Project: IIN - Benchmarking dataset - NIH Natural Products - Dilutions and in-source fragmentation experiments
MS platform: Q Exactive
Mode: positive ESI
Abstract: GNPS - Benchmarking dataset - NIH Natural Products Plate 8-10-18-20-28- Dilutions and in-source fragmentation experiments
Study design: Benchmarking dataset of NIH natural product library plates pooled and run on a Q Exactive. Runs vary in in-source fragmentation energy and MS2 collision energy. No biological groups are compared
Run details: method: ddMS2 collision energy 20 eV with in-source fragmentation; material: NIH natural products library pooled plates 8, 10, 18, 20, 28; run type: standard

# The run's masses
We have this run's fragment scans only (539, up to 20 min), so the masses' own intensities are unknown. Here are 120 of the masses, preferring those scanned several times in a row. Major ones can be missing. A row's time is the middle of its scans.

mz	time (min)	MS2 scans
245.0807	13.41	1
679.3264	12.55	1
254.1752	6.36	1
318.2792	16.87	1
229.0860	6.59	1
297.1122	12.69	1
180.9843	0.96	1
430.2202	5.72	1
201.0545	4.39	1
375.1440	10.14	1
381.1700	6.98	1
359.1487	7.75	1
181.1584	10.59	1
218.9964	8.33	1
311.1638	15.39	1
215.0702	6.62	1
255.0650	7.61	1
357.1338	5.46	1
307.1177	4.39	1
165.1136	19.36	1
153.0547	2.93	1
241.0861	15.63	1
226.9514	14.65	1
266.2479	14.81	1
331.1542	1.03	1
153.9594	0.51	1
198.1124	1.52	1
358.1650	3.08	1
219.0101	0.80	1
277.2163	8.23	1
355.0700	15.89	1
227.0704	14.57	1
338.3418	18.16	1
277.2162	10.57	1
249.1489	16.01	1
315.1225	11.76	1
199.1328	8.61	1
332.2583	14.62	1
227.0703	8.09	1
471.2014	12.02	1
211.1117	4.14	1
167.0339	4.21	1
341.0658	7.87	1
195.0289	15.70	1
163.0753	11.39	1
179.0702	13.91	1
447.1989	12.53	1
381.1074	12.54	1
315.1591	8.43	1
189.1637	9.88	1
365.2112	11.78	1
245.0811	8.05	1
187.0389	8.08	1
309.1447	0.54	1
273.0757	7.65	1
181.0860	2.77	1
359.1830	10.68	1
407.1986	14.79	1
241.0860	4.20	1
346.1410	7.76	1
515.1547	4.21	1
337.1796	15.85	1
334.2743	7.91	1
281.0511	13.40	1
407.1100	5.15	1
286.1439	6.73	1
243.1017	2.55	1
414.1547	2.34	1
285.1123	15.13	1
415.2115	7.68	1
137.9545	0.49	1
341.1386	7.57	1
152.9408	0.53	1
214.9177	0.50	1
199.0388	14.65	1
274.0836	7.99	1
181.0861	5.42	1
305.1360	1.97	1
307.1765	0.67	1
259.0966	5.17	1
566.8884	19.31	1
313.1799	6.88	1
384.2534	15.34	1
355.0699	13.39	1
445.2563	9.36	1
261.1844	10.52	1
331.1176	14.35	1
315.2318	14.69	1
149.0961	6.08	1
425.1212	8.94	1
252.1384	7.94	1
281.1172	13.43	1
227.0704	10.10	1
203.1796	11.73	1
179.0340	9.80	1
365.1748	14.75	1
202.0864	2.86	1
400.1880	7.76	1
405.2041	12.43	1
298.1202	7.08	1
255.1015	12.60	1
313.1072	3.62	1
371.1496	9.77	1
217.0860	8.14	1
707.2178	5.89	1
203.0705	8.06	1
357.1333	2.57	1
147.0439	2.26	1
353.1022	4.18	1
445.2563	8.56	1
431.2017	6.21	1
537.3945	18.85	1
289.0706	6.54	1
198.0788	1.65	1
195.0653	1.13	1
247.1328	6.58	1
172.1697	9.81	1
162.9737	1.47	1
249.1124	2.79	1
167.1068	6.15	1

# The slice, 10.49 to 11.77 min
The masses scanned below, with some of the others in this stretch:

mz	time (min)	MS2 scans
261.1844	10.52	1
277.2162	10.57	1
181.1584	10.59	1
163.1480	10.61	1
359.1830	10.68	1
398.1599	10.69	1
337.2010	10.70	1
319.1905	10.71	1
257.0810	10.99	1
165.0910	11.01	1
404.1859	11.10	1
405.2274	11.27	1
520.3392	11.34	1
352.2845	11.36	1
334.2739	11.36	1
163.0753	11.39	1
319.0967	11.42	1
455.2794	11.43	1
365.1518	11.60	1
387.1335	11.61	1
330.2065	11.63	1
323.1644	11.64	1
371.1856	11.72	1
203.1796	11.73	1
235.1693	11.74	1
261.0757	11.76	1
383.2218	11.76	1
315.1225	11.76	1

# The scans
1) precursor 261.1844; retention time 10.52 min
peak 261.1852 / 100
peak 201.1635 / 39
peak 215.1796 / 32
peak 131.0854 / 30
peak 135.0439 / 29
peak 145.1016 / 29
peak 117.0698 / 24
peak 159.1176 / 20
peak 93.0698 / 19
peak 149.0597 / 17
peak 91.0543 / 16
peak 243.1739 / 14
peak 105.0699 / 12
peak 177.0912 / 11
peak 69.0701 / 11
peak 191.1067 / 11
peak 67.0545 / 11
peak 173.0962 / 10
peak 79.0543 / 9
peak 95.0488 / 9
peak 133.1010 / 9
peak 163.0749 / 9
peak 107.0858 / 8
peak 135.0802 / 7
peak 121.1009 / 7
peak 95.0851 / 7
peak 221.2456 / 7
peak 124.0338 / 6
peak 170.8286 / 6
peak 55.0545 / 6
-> Ion formula C17H25O2+; adduct and structure open.
Annotated peaks: 261.1852 C17H25O2+ (precursor) | 243.1739 C17H23O+ loss of H2O | 215.1796 C16H23+ loss of CH2O2 | 201.1635 C15H21+ loss of C2H4O2 | 191.1067 C12H15O2+ loss of C5H10 | 177.0912 C11H13O2+ loss of C6H12 | 173.0962 C12H13O+ loss of C5H12O | 163.0749 C10H11O2+ loss of C7H14 | 159.1176 C12H15+ | 149.0597 C9H9O2+ | 145.1016 C11H13+ | 135.0802 C9H11O+ | 135.0439 C8H7O2+ | 133.1010 C10H13+ | 131.0854 C10H11+ | 121.1009 C9H13+ | 117.0698 C9H9+ | 107.0858 C8H11+ | 105.0699 C8H9+ | 95.0851 C7H11+ | 95.0488 C6H7O+ | 93.0698 C7H9+ | 91.0543 C7H7+ | 79.0543 C6H7+ | 69.0701 C5H9+ | 67.0545 C5H7+ | 55.0545 C4H7+

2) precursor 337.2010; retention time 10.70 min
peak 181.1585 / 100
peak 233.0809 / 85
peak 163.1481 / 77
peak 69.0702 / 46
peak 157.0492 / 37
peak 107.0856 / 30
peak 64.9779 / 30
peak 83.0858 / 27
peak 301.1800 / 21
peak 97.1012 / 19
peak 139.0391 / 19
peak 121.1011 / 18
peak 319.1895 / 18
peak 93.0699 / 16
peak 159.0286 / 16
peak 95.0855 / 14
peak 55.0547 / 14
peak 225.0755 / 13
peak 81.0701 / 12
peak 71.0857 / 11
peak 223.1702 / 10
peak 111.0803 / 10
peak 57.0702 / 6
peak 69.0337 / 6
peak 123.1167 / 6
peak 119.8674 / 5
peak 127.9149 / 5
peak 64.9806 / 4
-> Ion formula C19H29O5+; adduct and structure open.
Annotated peaks: 319.1895 C19H27O4+ loss of H2O | 301.1800 C19H25O3+ loss of 2 H2O | 225.0755 C11H13O5+ | 223.1702 C14H23O2+ | 181.1585 C12H21O+ | 163.1481 C12H19+ | 159.0286 C6H7O5+ | 157.0492 C7H9O4+ | 139.0391 C7H7O3+ | 123.1167 C9H15+ | 121.1011 C9H13+ | 111.0803 C7H11O+ | 107.0856 C8H11+ | 97.1012 C7H13+ | 95.0855 C7H11+ | 93.0699 C7H9+ | 83.0858 C6H11+ | 81.0701 C6H9+ | 71.0857 C5H11+ | 69.0702 C5H9+ | 69.0337 C4H5O+ | 57.0702 C4H9+ | 55.0547 C4H7+

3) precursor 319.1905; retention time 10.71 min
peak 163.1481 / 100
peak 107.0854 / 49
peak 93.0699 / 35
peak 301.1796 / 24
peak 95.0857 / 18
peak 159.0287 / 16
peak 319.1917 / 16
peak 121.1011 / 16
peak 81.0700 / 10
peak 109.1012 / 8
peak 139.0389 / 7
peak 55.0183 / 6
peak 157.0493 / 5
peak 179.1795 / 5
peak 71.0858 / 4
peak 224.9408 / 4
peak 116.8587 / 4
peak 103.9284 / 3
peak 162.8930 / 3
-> Ion formula C19H27O4+; adduct and structure open.
Annotated peaks: 319.1917 C19H27O4+ (precursor) | 301.1796 C19H25O3+ loss of H2O | 179.1795 C13H23+ | 163.1481 C12H19+ | 157.0493 C7H9O4+ | 139.0389 C7H7O3+ | 121.1011 C9H13+ | 109.1012 C8H13+ | 107.0854 C8H11+ | 95.0857 C7H11+ | 93.0699 C7H9+ | 81.0700 C6H9+ | 71.0858 C5H11+ | 55.0183 C3H3O+

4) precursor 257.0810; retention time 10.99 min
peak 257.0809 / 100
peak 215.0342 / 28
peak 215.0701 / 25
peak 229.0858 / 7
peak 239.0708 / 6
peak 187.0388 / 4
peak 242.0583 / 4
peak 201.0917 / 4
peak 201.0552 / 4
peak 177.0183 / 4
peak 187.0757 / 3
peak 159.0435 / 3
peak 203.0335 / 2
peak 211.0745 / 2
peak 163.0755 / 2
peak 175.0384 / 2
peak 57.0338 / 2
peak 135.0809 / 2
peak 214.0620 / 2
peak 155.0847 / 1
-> Ion formula C15H13O4+; adduct and structure open.
Annotated peaks: 257.0809 C15H13O4+ (precursor) | 242.0583 C14H10O4+• | 239.0708 C15H11O3+ loss of H2O | 229.0858 C14H13O3+ loss of CO | 215.0701 C13H11O3+ loss of C2H2O | 215.0342 C12H7O4+ loss of C3H6 | 211.0745 C14H11O2+ loss of CH2O2 | 203.0335 C11H7O4+ loss of C4H6 | 201.0917 C13H13O2+ loss of C2O2 | 201.0552 C12H9O3+ loss of C3H4O | 187.0757 C12H11O2+ loss of C3H2O2 | 187.0388 C11H7O3+ loss of C4H6O | 177.0183 C9H5O4+ loss of C6H8 | 175.0384 C10H7O3+ loss of C5H6O | 159.0435 C10H7O2+ loss of C5H6O2 | 155.0847 C12H11+ | 57.0338 C3H5O+

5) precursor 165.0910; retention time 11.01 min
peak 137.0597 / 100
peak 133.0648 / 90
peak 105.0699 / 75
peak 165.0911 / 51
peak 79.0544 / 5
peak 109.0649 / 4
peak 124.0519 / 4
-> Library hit: Isoeugenol; C10H12O2; [M+H]+; CC=Cc1ccc(O)c(OC)c1. Class: Phenols.
Annotated peaks: 165.0911 C10H13O2+ (precursor) | 137.0597 C8H9O2+ loss of C2H4 | 133.0648 C9H9O+ loss of CH4O | 109.0649 C7H9O+ loss of C3H4O | 105.0699 C8H9+ loss of C2H4O2

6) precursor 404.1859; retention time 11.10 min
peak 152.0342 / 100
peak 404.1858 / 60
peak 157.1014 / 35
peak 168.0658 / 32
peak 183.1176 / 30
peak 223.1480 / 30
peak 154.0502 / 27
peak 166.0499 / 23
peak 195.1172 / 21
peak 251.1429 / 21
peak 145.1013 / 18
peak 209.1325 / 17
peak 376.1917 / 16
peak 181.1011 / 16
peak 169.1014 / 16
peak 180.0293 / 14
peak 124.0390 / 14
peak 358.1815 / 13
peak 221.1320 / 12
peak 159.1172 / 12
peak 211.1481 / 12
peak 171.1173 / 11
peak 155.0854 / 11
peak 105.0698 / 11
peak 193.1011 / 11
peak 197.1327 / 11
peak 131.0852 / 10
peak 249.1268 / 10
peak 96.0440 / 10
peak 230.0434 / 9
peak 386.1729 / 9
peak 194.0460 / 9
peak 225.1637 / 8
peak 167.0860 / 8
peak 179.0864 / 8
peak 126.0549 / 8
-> Level 4: C25H25NO4 | [M+H]+.
Annotated peaks: 404.1858 C25H26NO4+ (precursor) | 376.1917 C24H26NO3+ loss of CO | 251.1429 C18H19O+ | 249.1268 C18H17O+ | 225.1637 C17H21+ | 223.1480 C17H19+ | 221.1320 C17H17+ | 211.1481 C16H19+ | 209.1325 C16H17+ | 197.1327 C15H17+ | 195.1172 C15H15+ | 193.1011 C15H13+ | 183.1176 C14H15+ | 181.1011 C14H13+ | 180.0293 C8H6NO4+ | 179.0864 C14H11+ | 171.1173 C13H15+ | 169.1014 C13H13+ | 168.0658 C8H10NO3+ | 167.0860 C13H11+ | 166.0499 C8H8NO3+ | 159.1172 C12H15+ | 157.1014 C12H13+ | 155.0854 C12H11+ | 154.0502 C7H8NO3+ | 152.0342 C7H6NO3+ | 145.1013 C11H13+ | 131.0852 C10H11+ | 126.0549 C6H8NO2+ | 124.0390 C6H6NO2+ | 105.0698 C8H9+ | 96.0440 C5H6NO+

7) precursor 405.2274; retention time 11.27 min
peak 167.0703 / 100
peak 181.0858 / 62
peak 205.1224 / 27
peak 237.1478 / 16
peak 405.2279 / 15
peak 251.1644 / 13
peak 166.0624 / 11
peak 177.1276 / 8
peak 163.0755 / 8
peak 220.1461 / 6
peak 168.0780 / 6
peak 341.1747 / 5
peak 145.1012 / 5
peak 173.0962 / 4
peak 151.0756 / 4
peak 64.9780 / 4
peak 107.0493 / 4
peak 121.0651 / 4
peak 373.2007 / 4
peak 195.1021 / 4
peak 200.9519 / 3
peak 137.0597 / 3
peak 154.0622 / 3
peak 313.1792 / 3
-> Ion C23H33O6+, likely [M+H]+ of C23H32O6; structure open. Likely class: Dibenzylbutane lignans.
Annotated peaks: 405.2279 C23H33O6+ (precursor) | 341.1747 C21H25O4+ | 251.1644 C15H23O3+ | 237.1478 C14H21O3+ | 205.1224 C13H17O2+ | 181.0858 C10H13O3+ | 177.1276 C12H17O+ | 173.0962 C12H13O+ | 167.0703 C9H11O3+ | 166.0624 C9H10O3+• | 163.0755 C10H11O2+ | 151.0756 C9H11O2+ | 145.1012 C11H13+ | 107.0493 C7H7O+
Chance of each structure for C23H32O6 [M+H]+: COc1cc(CC(C)C(C)Cc2cc(OC)c(OC)c(OC)c2)cc(O)c1OC (in silico) 0.15 | COc1cc(CC(C)C(C)Cc2cc(OC)c(OC)c(OC)c2)cc(OC)c1O (in silico) 0.06 | none of these 0.79

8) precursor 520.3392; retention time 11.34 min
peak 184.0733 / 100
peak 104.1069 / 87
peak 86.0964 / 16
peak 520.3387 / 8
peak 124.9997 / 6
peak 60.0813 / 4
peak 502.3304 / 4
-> lysophosphatidylcholine; LPC 18:2; C26H50NO7P; [M+H]+.
Annotated peaks: 520.3387 C26H51NO7P+ (precursor) | 184.0733 C5H15NO4P+ | 124.9997 C2H6O4P+ | 104.1069 C5H14NO+ | 86.0964 C5H12N+ | 60.0813 C3H10N+

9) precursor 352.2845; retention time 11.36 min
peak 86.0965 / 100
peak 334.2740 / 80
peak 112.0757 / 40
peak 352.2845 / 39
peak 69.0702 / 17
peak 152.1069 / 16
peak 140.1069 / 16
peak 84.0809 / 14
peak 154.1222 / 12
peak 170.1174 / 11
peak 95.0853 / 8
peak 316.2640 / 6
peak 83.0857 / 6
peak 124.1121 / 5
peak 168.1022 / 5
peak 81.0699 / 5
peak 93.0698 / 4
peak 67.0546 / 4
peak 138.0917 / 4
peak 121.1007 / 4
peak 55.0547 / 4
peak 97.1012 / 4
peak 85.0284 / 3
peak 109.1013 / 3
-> A weak lead: FA 16:2;O2 amide of piperidine, C21H37NO3, [M+H]+.
Annotated peaks: 352.2845 C21H38NO3+ (precursor) | 334.2740 C21H36NO2+ loss of H2O | 316.2640 C21H34NO+ loss of 2 H2O | 170.1174 C9H16NO2+ | 168.1022 C9H14NO2+ | 154.1222 C9H16NO+ | 152.1069 C9H14NO+ | 140.1069 C8H14NO+ | 124.1121 C8H14N+ | 112.0757 C6H10NO+ | 95.0853 C7H11+ | 93.0698 C7H9+ | 86.0965 C5H12N+ | 84.0809 C5H10N+ | 83.0857 C6H11+ | 81.0699 C6H9+ | 69.0702 C5H9+

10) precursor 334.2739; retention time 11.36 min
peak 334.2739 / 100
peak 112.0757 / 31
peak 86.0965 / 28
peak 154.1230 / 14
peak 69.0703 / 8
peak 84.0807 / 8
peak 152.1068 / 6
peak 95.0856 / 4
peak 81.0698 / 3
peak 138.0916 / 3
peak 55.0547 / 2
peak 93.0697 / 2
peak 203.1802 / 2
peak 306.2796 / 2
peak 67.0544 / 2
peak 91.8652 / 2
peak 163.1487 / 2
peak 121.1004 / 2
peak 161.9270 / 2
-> Elutes with scan 9, and together they fit one molecule, C21H37NO3, as [M+H]+ there and [M+H-H2O]+ here. That would make the ion C21H36NO2+.
Annotated peaks: 334.2739 C21H36NO2+ (precursor) | 306.2796 C20H36NO+ loss of CO | 203.1802 C15H23+ | 163.1487 C12H19+ | 154.1230 C9H16NO+ | 152.1068 C9H14NO+ | 138.0916 C8H12NO+ | 121.1004 C9H13+ | 112.0757 C6H10NO+ | 95.0856 C7H11+ | 93.0697 C7H9+ | 86.0965 C5H12N+ | 84.0807 C5H10N+ | 81.0698 C6H9+ | 69.0703 C5H9+ | 67.0544 C5H7+ | 55.0547 C4H7+

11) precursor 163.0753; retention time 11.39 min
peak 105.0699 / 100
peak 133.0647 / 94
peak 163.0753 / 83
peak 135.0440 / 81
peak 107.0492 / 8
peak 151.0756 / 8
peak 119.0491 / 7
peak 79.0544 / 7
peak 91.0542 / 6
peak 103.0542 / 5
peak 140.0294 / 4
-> Ion formula C10H11O2+; adduct and structure open. Likely class: Benzodioxoles.
Annotated peaks: 163.0753 C10H11O2+ (precursor) | 135.0440 C8H7O2+ loss of C2H4 | 133.0647 C9H9O+ loss of CH2O | 119.0491 C8H7O+ loss of C2H4O | 107.0492 C7H7O+ loss of C3H4O | 105.0699 C8H9+ loss of C2H2O2 | 103.0542 C8H7+ loss of C2H4O2 | 91.0542 C7H7+ loss of C3H4O2 | 79.0544 C6H7+ loss of C4H4O2
Chance of each structure for C10H12O3 [M+H-H2O]+: 1-(1,3-benzodioxol-5-yl)propan-2-ol, CC(O)Cc1ccc2c(c1)OCO2 0.17 | 1-(3,4-Methylenedioxyphenyl)-propane-1-ol, CCC(O)c1ccc2c(c1)OCO2 0.06 | CC(O)Cc1ccc2cc1OCO2 0.06 | 1-(1,3-benzodioxol-4-yl)propan-1-ol, CCC(O)c1cccc2c1OCO2 0.04 | none of these 0.67

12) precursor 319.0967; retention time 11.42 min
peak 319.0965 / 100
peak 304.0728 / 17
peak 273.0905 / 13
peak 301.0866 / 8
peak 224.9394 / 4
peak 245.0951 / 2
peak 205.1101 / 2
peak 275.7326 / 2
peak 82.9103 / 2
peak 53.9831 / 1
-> Ion C20H15O4+, likely [M+H]+ of C20H14O4; structure open.
Annotated peaks: 319.0965 C20H15O4+ (precursor) | 304.0728 C19H12O4+• | 301.0866 C20H13O3+ loss of H2O | 273.0905 C19H13O2+ loss of CH2O2

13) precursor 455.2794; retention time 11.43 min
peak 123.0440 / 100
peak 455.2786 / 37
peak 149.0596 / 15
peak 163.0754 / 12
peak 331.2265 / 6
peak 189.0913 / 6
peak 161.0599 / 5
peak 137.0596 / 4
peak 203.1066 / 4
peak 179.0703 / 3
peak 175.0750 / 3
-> Ion formula C28H39O5+; adduct and structure open.
Annotated peaks: 455.2786 C28H39O5+ (precursor) | 331.2265 C21H31O3+ | 189.0913 C12H13O2+ | 163.0754 C10H11O2+ | 161.0599 C10H9O2+ | 149.0596 C9H9O2+ | 137.0596 C8H9O2+ | 123.0440 C7H7O2+

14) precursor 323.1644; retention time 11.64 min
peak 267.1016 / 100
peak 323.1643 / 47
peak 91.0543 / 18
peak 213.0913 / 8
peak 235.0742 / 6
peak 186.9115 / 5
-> Ion formula C21H23O3+; adduct and structure open.
Annotated peaks: 323.1643 C21H23O3+ (precursor) | 267.1016 C17H15O3+ loss of C4H8 | 213.0913 C14H13O2+ | 91.0543 C7H7+

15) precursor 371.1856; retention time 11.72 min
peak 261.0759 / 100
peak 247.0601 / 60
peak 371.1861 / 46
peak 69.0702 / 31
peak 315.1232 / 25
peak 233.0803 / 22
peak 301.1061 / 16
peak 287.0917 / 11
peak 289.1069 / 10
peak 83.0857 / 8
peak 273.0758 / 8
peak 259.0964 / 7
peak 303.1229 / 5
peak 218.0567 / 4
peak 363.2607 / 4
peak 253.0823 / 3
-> Putatively Furaquinocin C (C22H26O5, [M+H]+): COC1=C(C)C(=O)c2c(cc(O)c3c2OC(C)C3(C)CCC=C(C)C)C1=O.
Annotated peaks: 371.1861 C22H27O5+ (precursor) | 315.1232 C18H19O5+ (*CCC1(C)c2c(O)cc3c(c2OC1C)C(=O)C(C)=C(OC)C3=O) | 303.1229 C17H19O5+ (*CC1(C)c2c(O)cc3c(c2OC1C)C(=O)C(C)=C(OC)C3=O) | 301.1061 C17H17O5+ (*CC1(C)c2c(O)cc3c(c2OC1C)C(=O)C(C)=C(OC)C3=O) | 289.1069 C16H17O5+ (*C1(C)c2c(O)cc3c(c2OC1C)C(=O)C(C)=C(OC)C3=O) | 287.0917 C16H15O5+ (*C1(C)c2c(O)cc3c(c2OC1C)C(=O)C(C)=C(OC)C3=O) | 273.0758 C15H13O5+ loss of C7H14 | 261.0759 C14H13O5+ | 259.0964 C15H15O4+ | 247.0601 C13H11O5+ | 233.0803 C13H13O4+ | 83.0857 C6H11+ (*CCC=C(C)C) | 69.0702 C5H9+ (*CC=C(C)C)

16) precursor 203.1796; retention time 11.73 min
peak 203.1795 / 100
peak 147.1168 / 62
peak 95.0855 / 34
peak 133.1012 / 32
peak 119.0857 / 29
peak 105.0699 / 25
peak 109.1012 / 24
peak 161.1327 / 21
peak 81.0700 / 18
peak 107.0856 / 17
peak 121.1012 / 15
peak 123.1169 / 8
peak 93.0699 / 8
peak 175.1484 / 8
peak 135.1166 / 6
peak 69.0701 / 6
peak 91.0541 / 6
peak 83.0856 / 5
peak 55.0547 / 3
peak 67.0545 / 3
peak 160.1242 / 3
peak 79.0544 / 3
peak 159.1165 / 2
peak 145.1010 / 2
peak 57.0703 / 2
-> Ion formula C15H23+; adduct and structure open.
Annotated peaks: 203.1795 C15H23+ (precursor) | 175.1484 C13H19+ loss of C2H4 | 161.1327 C12H17+ loss of C3H6 | 147.1168 C11H15+ loss of C4H8 | 135.1166 C10H15+ loss of C5H8 | 133.1012 C10H13+ loss of C5H10 | 123.1169 C9H15+ loss of C6H8 | 121.1012 C9H13+ loss of C6H10 | 119.0857 C9H11+ loss of C6H12 | 109.1012 C8H13+ loss of C7H10 | 107.0856 C8H11+ loss of C7H12 | 105.0699 C8H9+ loss of C7H14 | 95.0855 C7H11+ | 93.0699 C7H9+ | 91.0541 C7H7+ | 83.0856 C6H11+ | 81.0700 C6H9+ | 79.0544 C6H7+ | 69.0701 C5H9+ | 67.0545 C5H7+ | 55.0547 C4H7+

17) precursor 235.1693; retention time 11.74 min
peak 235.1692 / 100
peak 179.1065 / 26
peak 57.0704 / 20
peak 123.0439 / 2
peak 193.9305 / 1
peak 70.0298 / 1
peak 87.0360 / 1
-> [M+H]+ of C15H22O2, probably 3,5-Ditert-butyl-4-hydroxybenzaldehyde, CC(C)(C)c1cc(C=O)cc(C(C)(C)C)c1O.
Annotated peaks: 235.1692 C15H23O2+ (precursor) | 179.1065 C11H15O2+ (*c1cc(C=O)cc(C(C)(C)C)c1O) | 123.0439 C7H7O2+ | 57.0704 C4H9+ (*C(C)(C)C)
Chance of each structure for C15H22O2 [M+H]+: 3,5-Ditert-butyl-4-hydroxybenzaldehyde, CC(C)(C)c1cc(C=O)cc(C(C)(C)C)c1O 0.88 | 3,5-Di-tert-butylsalicylaldehyde, CC(C)(C)c1cc(C=O)c(O)c(C(C)(C)C)c1 0.06 | none of these 0.06

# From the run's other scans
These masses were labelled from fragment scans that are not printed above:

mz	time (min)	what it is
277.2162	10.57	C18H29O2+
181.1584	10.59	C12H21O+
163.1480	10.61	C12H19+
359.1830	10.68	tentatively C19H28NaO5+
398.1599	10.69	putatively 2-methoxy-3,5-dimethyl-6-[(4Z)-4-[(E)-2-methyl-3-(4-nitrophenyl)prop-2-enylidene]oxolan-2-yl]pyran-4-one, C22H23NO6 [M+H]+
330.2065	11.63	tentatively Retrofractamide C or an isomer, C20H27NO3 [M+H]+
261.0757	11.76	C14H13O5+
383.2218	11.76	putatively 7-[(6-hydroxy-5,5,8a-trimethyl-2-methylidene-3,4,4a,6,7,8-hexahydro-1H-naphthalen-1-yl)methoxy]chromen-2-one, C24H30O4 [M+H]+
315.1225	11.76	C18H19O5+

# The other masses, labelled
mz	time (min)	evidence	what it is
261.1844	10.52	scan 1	C17H25O2+
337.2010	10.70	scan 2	C19H29O5+
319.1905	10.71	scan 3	C19H27O4+
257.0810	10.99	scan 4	C15H13O4+
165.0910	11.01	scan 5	putatively Isoeugenol, C10H12O2 [M+H]+
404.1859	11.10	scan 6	probably C25H25NO4 [M+H]+
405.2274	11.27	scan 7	probably C23H32O6 [M+H]+
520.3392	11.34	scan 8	LPC 18:2, C26H50NO7P [M+H]+
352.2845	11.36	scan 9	tentatively FA 16:2;O2 amide of piperidine, C21H37NO3 [M+H]+
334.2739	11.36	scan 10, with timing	probably [M+H-H2O]+ of the molecule that gives 352.2845 (tentatively FA 16:2;O2 amide of piperidine)
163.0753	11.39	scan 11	C10H11O2+
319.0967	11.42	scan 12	probably C20H14O4 [M+H]+
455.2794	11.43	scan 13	C28H39O5+
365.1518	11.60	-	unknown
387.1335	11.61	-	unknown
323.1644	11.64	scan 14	C21H23O3+
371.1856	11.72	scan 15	putatively Furaquinocin C, C22H26O5 [M+H]+
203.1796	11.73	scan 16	C15H23+
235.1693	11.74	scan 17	likely 3,5-Ditert-butyl-4-hydroxybenzaldehyde, C15H22O2 [M+H]+, usually a lab contaminant

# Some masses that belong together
- At 11.36 min, 2 masses probably come from one molecule, tentatively FA 16:2;O2 amide of piperidine (C21H37NO3): 352.2845 [M+H]+ and 334.2739 [M+H-H2O]+.